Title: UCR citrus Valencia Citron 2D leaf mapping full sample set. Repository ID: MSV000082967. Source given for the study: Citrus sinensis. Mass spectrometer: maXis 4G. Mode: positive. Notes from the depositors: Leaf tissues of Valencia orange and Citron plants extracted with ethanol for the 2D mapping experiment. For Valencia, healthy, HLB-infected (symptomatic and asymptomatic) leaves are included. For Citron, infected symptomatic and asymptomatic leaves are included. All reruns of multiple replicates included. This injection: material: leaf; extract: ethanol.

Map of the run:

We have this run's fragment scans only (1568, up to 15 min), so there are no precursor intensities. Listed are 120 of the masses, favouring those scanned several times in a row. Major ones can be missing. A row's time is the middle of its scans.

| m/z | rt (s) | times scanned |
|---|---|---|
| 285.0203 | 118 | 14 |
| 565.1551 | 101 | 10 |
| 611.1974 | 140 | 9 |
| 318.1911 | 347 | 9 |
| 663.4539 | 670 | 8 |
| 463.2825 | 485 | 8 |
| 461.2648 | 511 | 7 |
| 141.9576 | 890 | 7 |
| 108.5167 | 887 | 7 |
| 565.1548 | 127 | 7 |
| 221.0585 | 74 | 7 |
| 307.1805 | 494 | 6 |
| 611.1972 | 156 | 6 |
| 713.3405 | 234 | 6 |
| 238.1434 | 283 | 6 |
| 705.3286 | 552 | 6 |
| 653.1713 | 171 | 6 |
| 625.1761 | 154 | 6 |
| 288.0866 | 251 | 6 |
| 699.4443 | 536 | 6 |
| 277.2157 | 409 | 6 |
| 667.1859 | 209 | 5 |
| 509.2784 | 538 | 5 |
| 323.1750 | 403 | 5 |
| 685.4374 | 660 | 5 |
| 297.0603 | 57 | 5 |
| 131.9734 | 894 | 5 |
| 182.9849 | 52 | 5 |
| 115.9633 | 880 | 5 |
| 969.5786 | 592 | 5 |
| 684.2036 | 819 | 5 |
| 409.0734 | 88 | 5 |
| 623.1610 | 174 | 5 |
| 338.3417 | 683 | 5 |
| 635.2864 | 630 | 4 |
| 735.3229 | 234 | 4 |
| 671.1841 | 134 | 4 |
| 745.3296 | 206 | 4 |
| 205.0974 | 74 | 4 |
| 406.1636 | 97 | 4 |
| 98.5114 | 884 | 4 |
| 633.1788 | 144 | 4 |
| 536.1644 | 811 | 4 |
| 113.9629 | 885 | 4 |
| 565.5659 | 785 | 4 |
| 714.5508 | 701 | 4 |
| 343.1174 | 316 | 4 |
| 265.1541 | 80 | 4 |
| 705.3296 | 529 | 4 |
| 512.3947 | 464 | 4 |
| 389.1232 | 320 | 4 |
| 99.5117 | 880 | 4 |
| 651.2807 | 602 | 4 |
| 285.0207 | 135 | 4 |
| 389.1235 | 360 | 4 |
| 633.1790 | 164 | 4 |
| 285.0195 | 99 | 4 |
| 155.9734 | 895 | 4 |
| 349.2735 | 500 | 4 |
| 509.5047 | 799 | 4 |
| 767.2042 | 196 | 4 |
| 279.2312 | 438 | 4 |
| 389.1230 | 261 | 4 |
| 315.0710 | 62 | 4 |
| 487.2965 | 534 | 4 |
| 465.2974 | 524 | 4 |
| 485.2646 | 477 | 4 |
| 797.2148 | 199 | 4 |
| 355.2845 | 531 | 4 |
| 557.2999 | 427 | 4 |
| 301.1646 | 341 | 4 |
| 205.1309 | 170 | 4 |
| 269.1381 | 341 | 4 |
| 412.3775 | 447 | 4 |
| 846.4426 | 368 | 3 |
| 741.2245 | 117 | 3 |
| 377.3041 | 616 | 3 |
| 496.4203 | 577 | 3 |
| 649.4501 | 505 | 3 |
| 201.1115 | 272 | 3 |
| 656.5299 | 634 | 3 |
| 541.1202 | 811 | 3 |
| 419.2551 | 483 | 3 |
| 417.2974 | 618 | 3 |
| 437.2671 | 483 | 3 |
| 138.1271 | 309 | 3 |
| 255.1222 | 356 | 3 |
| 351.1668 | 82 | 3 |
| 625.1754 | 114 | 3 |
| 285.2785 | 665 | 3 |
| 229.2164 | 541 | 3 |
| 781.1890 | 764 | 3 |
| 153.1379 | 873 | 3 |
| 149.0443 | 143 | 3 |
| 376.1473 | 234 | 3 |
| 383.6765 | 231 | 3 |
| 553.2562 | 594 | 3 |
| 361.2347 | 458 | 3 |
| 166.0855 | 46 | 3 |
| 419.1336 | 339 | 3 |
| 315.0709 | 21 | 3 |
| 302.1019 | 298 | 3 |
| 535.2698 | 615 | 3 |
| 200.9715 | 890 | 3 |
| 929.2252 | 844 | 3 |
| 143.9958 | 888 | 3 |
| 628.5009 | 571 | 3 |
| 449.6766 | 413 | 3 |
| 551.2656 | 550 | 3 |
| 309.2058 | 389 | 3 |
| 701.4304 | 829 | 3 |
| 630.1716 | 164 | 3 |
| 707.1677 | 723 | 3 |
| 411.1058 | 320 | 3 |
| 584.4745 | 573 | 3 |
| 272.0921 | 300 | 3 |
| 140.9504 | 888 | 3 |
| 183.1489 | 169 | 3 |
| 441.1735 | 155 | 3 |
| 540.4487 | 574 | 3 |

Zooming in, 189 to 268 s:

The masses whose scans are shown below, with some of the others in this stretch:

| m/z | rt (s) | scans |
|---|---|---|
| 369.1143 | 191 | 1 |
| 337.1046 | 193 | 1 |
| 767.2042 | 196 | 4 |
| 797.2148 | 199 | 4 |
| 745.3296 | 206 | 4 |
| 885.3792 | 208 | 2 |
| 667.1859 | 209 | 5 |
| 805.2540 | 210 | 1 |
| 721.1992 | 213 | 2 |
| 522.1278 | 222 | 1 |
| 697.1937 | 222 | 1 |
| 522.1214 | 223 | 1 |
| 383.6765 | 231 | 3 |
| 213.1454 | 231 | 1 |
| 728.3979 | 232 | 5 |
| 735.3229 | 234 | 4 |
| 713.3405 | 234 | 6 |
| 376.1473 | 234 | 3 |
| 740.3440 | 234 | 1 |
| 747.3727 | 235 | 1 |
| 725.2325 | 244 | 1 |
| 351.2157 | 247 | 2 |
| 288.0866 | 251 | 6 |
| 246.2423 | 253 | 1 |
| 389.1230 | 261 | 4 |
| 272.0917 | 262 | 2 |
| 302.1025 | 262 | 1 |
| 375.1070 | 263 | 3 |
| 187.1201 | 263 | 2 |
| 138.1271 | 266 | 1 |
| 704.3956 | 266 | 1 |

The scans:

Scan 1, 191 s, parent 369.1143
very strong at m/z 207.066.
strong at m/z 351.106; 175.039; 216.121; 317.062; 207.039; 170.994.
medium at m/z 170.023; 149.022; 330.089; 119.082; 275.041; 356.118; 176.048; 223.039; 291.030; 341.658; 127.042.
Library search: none. Tentative formulas, best first: C13H25N2O6S2+ 0.13.

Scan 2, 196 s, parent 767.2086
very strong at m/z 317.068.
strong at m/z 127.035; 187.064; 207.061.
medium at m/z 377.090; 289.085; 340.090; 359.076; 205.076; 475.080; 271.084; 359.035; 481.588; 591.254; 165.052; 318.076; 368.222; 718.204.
Ion C34H39O20+, likely [M+H]+ of C34H38O20; structure open. This scan alone may not settle the call.
Peaks: 289.085 C19H13O3+; 317.068 C9H17O12+; 359.076 C18H15O8+; 377.090 C11H21O14+
Possible structures for C34H38O20 [M+H]+ (probability): COc1cc(-c2oc3cc(O)cc(O)c3c(=O)c2OC2OC(COC(=O)CC(C)(O)CC(=O)O)C(O)C(O)C2OC2OC(C)C(=O)C(O)C2O)ccc1O (in silico), p=0.10; something else, p=0.90

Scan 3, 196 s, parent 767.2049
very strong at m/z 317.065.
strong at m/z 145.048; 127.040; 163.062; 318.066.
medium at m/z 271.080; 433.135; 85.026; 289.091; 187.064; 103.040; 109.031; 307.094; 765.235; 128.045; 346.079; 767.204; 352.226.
Ion C34H39O20+, likely [M+H]+ of C34H38O20; structure open.
Peaks: 127.040 C6H7O3+; 271.080 C12H15O7+; 289.091 C12H17O8+; 307.094 C19H15O4+; 317.065 C16H13O7+; 433.135 C18H25O12+; 767.204 precursor
Possible structures for C34H38O20 [M+H]+ (probability): COc1cc(-c2oc3cc(O)cc(O)c3c(=O)c2OC2OC(COC(=O)CC(C)(O)CC(=O)O)C(O)C(O)C2OC2OC(C)C(=O)C(O)C2O)ccc1O (in silico), p=0.11; something else, p=0.89

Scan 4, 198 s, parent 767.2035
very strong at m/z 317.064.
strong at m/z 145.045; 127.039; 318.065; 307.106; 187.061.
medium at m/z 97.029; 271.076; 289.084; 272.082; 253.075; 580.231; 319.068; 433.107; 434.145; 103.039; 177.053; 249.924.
Ion formula probably C34H39O20+.
Peaks: 97.029 C5H5O2+; 103.039 C4H7O3+; 127.039 C6H7O3+; 177.053 C10H9O3+; 187.061 C8H11O5+; 271.076 C19H11O2+; 289.084 C19H13O3+; 317.064 C16H13O7+

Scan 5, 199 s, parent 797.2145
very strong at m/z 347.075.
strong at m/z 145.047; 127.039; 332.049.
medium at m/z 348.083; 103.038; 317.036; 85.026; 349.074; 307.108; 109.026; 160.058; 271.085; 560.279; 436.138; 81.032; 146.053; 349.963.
Ion C35H41O21+, likely [M+H]+ of C35H40O21; structure open.
Peaks: 81.032 C5H5O+; 103.038 C4H7O3+; 127.039 C6H7O3+; 347.075 C17H15O8+; 349.074 C13H17O11+

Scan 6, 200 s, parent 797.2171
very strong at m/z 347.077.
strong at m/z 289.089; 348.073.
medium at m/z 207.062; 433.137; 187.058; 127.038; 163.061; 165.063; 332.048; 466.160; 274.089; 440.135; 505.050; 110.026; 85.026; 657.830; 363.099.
Ion formula probably C35H41O21+. This scan alone may not settle the call.
Peaks: 127.038 C6H7O3+; 187.058 C8H11O5+; 289.089 C12H17O8+; 347.077 C17H15O8+; 363.099 C25H15O3+

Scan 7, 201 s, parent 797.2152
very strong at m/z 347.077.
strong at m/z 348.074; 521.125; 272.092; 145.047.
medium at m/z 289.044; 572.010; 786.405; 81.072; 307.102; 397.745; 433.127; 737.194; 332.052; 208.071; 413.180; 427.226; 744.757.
Ion formula probably C35H41O21+. This scan alone may not settle the call.
Peaks: 307.102 C12H19O9+; 347.077 C17H15O8+; 413.180 C20H29O9+; 427.226 C29H31O3+; 433.127 C25H21O7+; 521.125 C24H25O13+; 737.194 C33H37O19+ (C2H4O2 lost)

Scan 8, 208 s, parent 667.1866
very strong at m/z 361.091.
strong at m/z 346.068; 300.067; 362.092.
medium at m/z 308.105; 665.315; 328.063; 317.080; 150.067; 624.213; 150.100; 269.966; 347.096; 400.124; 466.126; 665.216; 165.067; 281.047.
Ion formula probably C30H35O17+. Class: Flavonoids.
Peaks: 317.080 C20H13O4+; 347.096 C14H19O10+; 361.091 C18H17O8+

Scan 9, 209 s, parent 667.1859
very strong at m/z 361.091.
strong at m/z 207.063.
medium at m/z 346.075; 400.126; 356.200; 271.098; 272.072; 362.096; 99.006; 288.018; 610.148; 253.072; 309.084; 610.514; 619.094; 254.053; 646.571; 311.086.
Ion formula probably C30H35O17+.
Peaks: 207.063 C11H11O4+; 253.072 C12H13O6+; 271.098 C16H15O4+; 361.091 C18H17O8+

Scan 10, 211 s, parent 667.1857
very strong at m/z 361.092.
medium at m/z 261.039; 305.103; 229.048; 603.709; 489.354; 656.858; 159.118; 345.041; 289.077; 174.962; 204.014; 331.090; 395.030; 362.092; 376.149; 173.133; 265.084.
Ion formula probably C30H35O17+.
Peaks: 173.133 C13H17+; 229.048 C13H9O4+; 261.039 C13H9O6+; 265.084 C17H13O3+; 289.077 C8H17O11+; 305.103 C16H17O6+; 345.041 C13H13O11+; 361.092 C18H17O8+

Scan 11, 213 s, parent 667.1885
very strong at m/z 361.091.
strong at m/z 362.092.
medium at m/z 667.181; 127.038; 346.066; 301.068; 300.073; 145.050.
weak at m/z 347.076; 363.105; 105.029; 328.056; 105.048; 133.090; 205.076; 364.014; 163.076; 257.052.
Ion C30H35O17+, likely [M+H]+ of C30H34O17; structure open. Class: Flavonoids.
Peaks: 127.038 C6H7O3+; 145.050 C6H9O4+; 301.068 C16H13O6+; 361.091 C18H17O8+; 667.181 precursor
Possible structures for C30H34O17 [M+H]+ (probability): COc1cc(-c2cc(=O)c3c(O)c(OC)c(OC4OC(COC(=O)CC(C)(O)CC(=O)O)C(O)C(O)C4O)c(OC)c3o2)ccc1O, p=0.13; COc1cc(-c2cc(=O)c3c(O)c(OC)c(O)c(OC)c3o2)ccc1OC1OC(COC(=O)CC(C)(O)CC(=O)O)C(O)C(O)C1O, p=0.09; COc1cc(-c2cc(=O)c3c(O)c(OC)c(OC4OC(COC(=O)CC(C)(O)CC(=O)O)C(O)C(O)C4O)cc3o2)cc(OC)c1O (in silico), p=0.07; something else, p=0.71

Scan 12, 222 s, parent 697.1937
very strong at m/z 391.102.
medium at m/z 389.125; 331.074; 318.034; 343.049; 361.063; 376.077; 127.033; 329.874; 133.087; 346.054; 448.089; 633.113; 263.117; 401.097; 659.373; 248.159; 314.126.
Ion formula probably C31H37O18+. This scan alone may not settle the call.
Peaks: 133.087 C6H13O3+; 343.049 C10H15O13+; 391.102 C19H19O9+

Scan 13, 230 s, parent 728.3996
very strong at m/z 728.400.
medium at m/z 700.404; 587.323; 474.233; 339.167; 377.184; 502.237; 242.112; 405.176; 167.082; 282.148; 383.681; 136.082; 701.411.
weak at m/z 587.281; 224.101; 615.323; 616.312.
Ion formula probably C36H54N7O9+.
Peaks: 167.082 C8H11N2O2+; 224.101 C10H14N3O3+; 242.112 C10H16N3O4+; 405.176 C19H25N4O6+; 502.237 C23H32N7O6+; 700.404 C35H54N7O8+ (CO lost); 728.400 precursor
Possible structures for C36H53N7O9 [M+H]+ (probability): Citrusin III, CC(C)CC1NC(=O)C2CCCN2C(=O)C(CO)NC(=O)CNC(=O)C(Cc2ccc(O)cc2)NC(=O)C2CCCN2C(=O)C(CC(C)C)NC1=O, p=0.21; CC(C)CC1NC(=O)C(Cc2ccc(O)cc2)NC(=O)CNC(=O)C(CO)NC(=O)C2CCCN2C(=O)C2CCCN2C(=O)C(CC(C)C)NC1=O, p=0.16; something else, p=0.63

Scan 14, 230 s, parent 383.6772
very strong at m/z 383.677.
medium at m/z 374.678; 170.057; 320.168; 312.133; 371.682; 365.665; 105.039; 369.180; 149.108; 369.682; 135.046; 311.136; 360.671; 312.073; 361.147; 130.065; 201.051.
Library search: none. No formula scored well. Mass differences fit H2O to 365.665. By mass alone: 130.065 C9H8N+. Often a marker: 130.065 (indole methylene); isomers are possible.

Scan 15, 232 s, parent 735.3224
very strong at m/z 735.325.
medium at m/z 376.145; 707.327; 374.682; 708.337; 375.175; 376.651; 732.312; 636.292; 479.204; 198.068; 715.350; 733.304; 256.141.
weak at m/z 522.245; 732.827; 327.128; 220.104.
Ion C37H44N8NaO7+, likely [M+Na]+ of C37H44N8O7; structure open. Another ion of the same compound would help confirm this.
Peaks: 707.327 C36H44N8NaO6+ (CO lost); 735.325 precursor

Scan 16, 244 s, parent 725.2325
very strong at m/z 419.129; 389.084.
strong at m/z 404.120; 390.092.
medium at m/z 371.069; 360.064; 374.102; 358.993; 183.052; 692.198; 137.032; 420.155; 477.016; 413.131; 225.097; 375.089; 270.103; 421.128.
Ion C33H41O18+, likely [M+H]+ of C33H40O18; structure open. This scan alone may not settle the call.
Peaks: 225.097 C8H17O7+; 375.089 C15H19O11+; 389.084 C19H17O9+; 413.131 C15H25O13+; 419.129 C21H23O9+; 421.128 C24H21O7+; 477.016 C16H13O17+
Possible structures for C33H40O18 [M+H]+ (probability): Natsudaidain 3-(4-O-3-hydroxy-3-methylglutaroylglucoside), COc1ccc(-c2oc3c(OC)c(OC)c(OC)c(OC)c3c(=O)c2OC2OC(CO)C(OC(=O)CC(C)(O)CC(=O)O)C(O)C2O)cc1OC, p=0.22; COc1ccc(-c2oc3c(OC)c(OC)c(OC)c(OC)c3c(=O)c2OC2OC(COC(=O)CC(C)(O)CC(=O)O)C(O)C(O)C2O)cc1OC, p=0.07; something else, p=0.71

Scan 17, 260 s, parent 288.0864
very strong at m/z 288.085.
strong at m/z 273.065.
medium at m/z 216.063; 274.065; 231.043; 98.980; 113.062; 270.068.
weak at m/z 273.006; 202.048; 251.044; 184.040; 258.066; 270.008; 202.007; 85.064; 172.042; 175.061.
Ion formula probably C15H14NO5+.

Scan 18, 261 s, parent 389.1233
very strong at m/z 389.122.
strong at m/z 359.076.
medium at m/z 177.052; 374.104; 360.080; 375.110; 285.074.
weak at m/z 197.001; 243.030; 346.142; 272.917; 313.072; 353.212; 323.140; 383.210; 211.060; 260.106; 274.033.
Ion formula probably C20H21O8+.

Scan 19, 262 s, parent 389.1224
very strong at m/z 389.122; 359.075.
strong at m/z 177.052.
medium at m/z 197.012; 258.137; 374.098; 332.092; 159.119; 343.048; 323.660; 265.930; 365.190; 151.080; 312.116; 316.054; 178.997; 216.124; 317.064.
Ion C20H21O8+, likely [M+H]+ of C20H20O8; structure open.
Peaks: 317.064 C16H13O7+ (C4H8O lost); 359.075 C18H15O8+ (C2H6 lost); 389.122 precursor

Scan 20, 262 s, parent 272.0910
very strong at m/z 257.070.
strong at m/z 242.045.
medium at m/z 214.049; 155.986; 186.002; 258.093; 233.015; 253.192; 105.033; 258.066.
Ion formula probably C15H14NO4+. This spectrum alone may not be enough to confirm it.

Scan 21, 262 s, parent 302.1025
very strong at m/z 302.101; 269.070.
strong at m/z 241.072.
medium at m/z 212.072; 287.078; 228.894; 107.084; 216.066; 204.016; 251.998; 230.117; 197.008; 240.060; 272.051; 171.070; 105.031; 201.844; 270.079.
Ion C16H16NO5+, likely [M+H]+ of C16H15NO5; structure open.
Peaks: 212.072 C13H10NO2+ (C3H6O3 lost); 216.066 C12H10NO3+ (C4H6O2 lost); 230.117 C14H16NO2+ (C2O3 lost); 302.101 precursor
Possible structures for C16H15NO5 [M+H]+ (probability): COc1c(OC)c(O)c2c(c1O)c(=O)c1ccccc1n2C, p=0.06; 1,3-dihydroxy-2,4-dimethoxy-10-methylacridin-9-one, COc1c(O)c(OC)c2c(c1O)c(=O)c1ccccc1n2C, p=0.05; 1,5-dihydroxy-2,3-dimethoxy-10-methyl-9-acridone, COc1cc2c(c(O)c1OC)c(=O)c1cccc(O)c1n2C, p=0.03; something else, p=0.86

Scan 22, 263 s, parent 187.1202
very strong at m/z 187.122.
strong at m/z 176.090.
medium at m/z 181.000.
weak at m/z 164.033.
Ion formula probably C10H16N2Na+. Another ion of the same compound would help confirm this.

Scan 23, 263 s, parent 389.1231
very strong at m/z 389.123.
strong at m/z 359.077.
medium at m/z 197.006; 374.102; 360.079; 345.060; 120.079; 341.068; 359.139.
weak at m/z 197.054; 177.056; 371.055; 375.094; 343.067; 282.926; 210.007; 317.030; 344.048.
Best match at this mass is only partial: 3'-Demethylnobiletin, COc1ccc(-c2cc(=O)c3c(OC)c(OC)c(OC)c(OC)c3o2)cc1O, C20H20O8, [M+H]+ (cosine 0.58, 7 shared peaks). No formula scored well.

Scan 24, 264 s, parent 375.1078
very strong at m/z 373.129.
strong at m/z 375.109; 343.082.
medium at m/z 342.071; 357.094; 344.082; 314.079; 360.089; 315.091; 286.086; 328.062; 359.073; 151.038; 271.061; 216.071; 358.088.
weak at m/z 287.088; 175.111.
The ion is C19H19O8+. This scan alone may not settle the call.

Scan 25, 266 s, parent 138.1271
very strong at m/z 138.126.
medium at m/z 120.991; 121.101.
Ion formula probably C9H16N+. Possibly formed in the source.

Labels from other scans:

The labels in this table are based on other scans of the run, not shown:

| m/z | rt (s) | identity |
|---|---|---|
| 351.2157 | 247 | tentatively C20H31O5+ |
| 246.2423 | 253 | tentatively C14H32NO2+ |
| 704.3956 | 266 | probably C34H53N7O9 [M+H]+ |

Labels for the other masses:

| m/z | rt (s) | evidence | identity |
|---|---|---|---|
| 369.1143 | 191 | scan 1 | no label |
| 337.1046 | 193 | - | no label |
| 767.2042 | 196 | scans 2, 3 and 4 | probably C34H38O20 [M+H]+ |
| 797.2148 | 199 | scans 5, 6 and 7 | probably C35H40O21 [M+H]+ |
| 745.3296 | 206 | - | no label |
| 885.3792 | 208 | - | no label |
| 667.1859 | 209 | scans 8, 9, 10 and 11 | probably C30H34O17 [M+H]+ |
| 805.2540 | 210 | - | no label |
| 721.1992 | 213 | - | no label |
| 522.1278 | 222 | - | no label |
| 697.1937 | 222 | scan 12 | tentatively C31H37O18+ |
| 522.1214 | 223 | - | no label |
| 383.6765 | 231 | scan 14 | no label |
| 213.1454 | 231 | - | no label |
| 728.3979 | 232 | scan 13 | tentatively C36H54N7O9+ |
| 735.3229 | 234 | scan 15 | probably C37H44N8O7 [M+Na]+ |
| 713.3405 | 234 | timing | probably [M+H]+ of the molecule that gives 735.3229 (C37H44N8O7) |
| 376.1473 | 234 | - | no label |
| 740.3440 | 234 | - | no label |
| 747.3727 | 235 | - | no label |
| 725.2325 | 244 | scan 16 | probably C33H40O18 [M+H]+ |
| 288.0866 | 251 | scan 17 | tentatively C15H14NO5+ |
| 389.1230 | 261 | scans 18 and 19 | probably C20H20O8 [M+H]+ |
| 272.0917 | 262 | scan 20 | tentatively C15H14NO4+ |
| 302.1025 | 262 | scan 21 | probably C16H15NO5 [M+H]+ |
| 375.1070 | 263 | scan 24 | probably C19H19O8+ |
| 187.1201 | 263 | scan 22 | tentatively C10H16N2Na+ |
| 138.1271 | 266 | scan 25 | tentatively C9H16N+ |

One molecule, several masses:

- At 234 s, 2 masses probably come from one molecule, C37H44N8O7: 735.3229 [M+Na]+ and 713.3405 [M+H]+.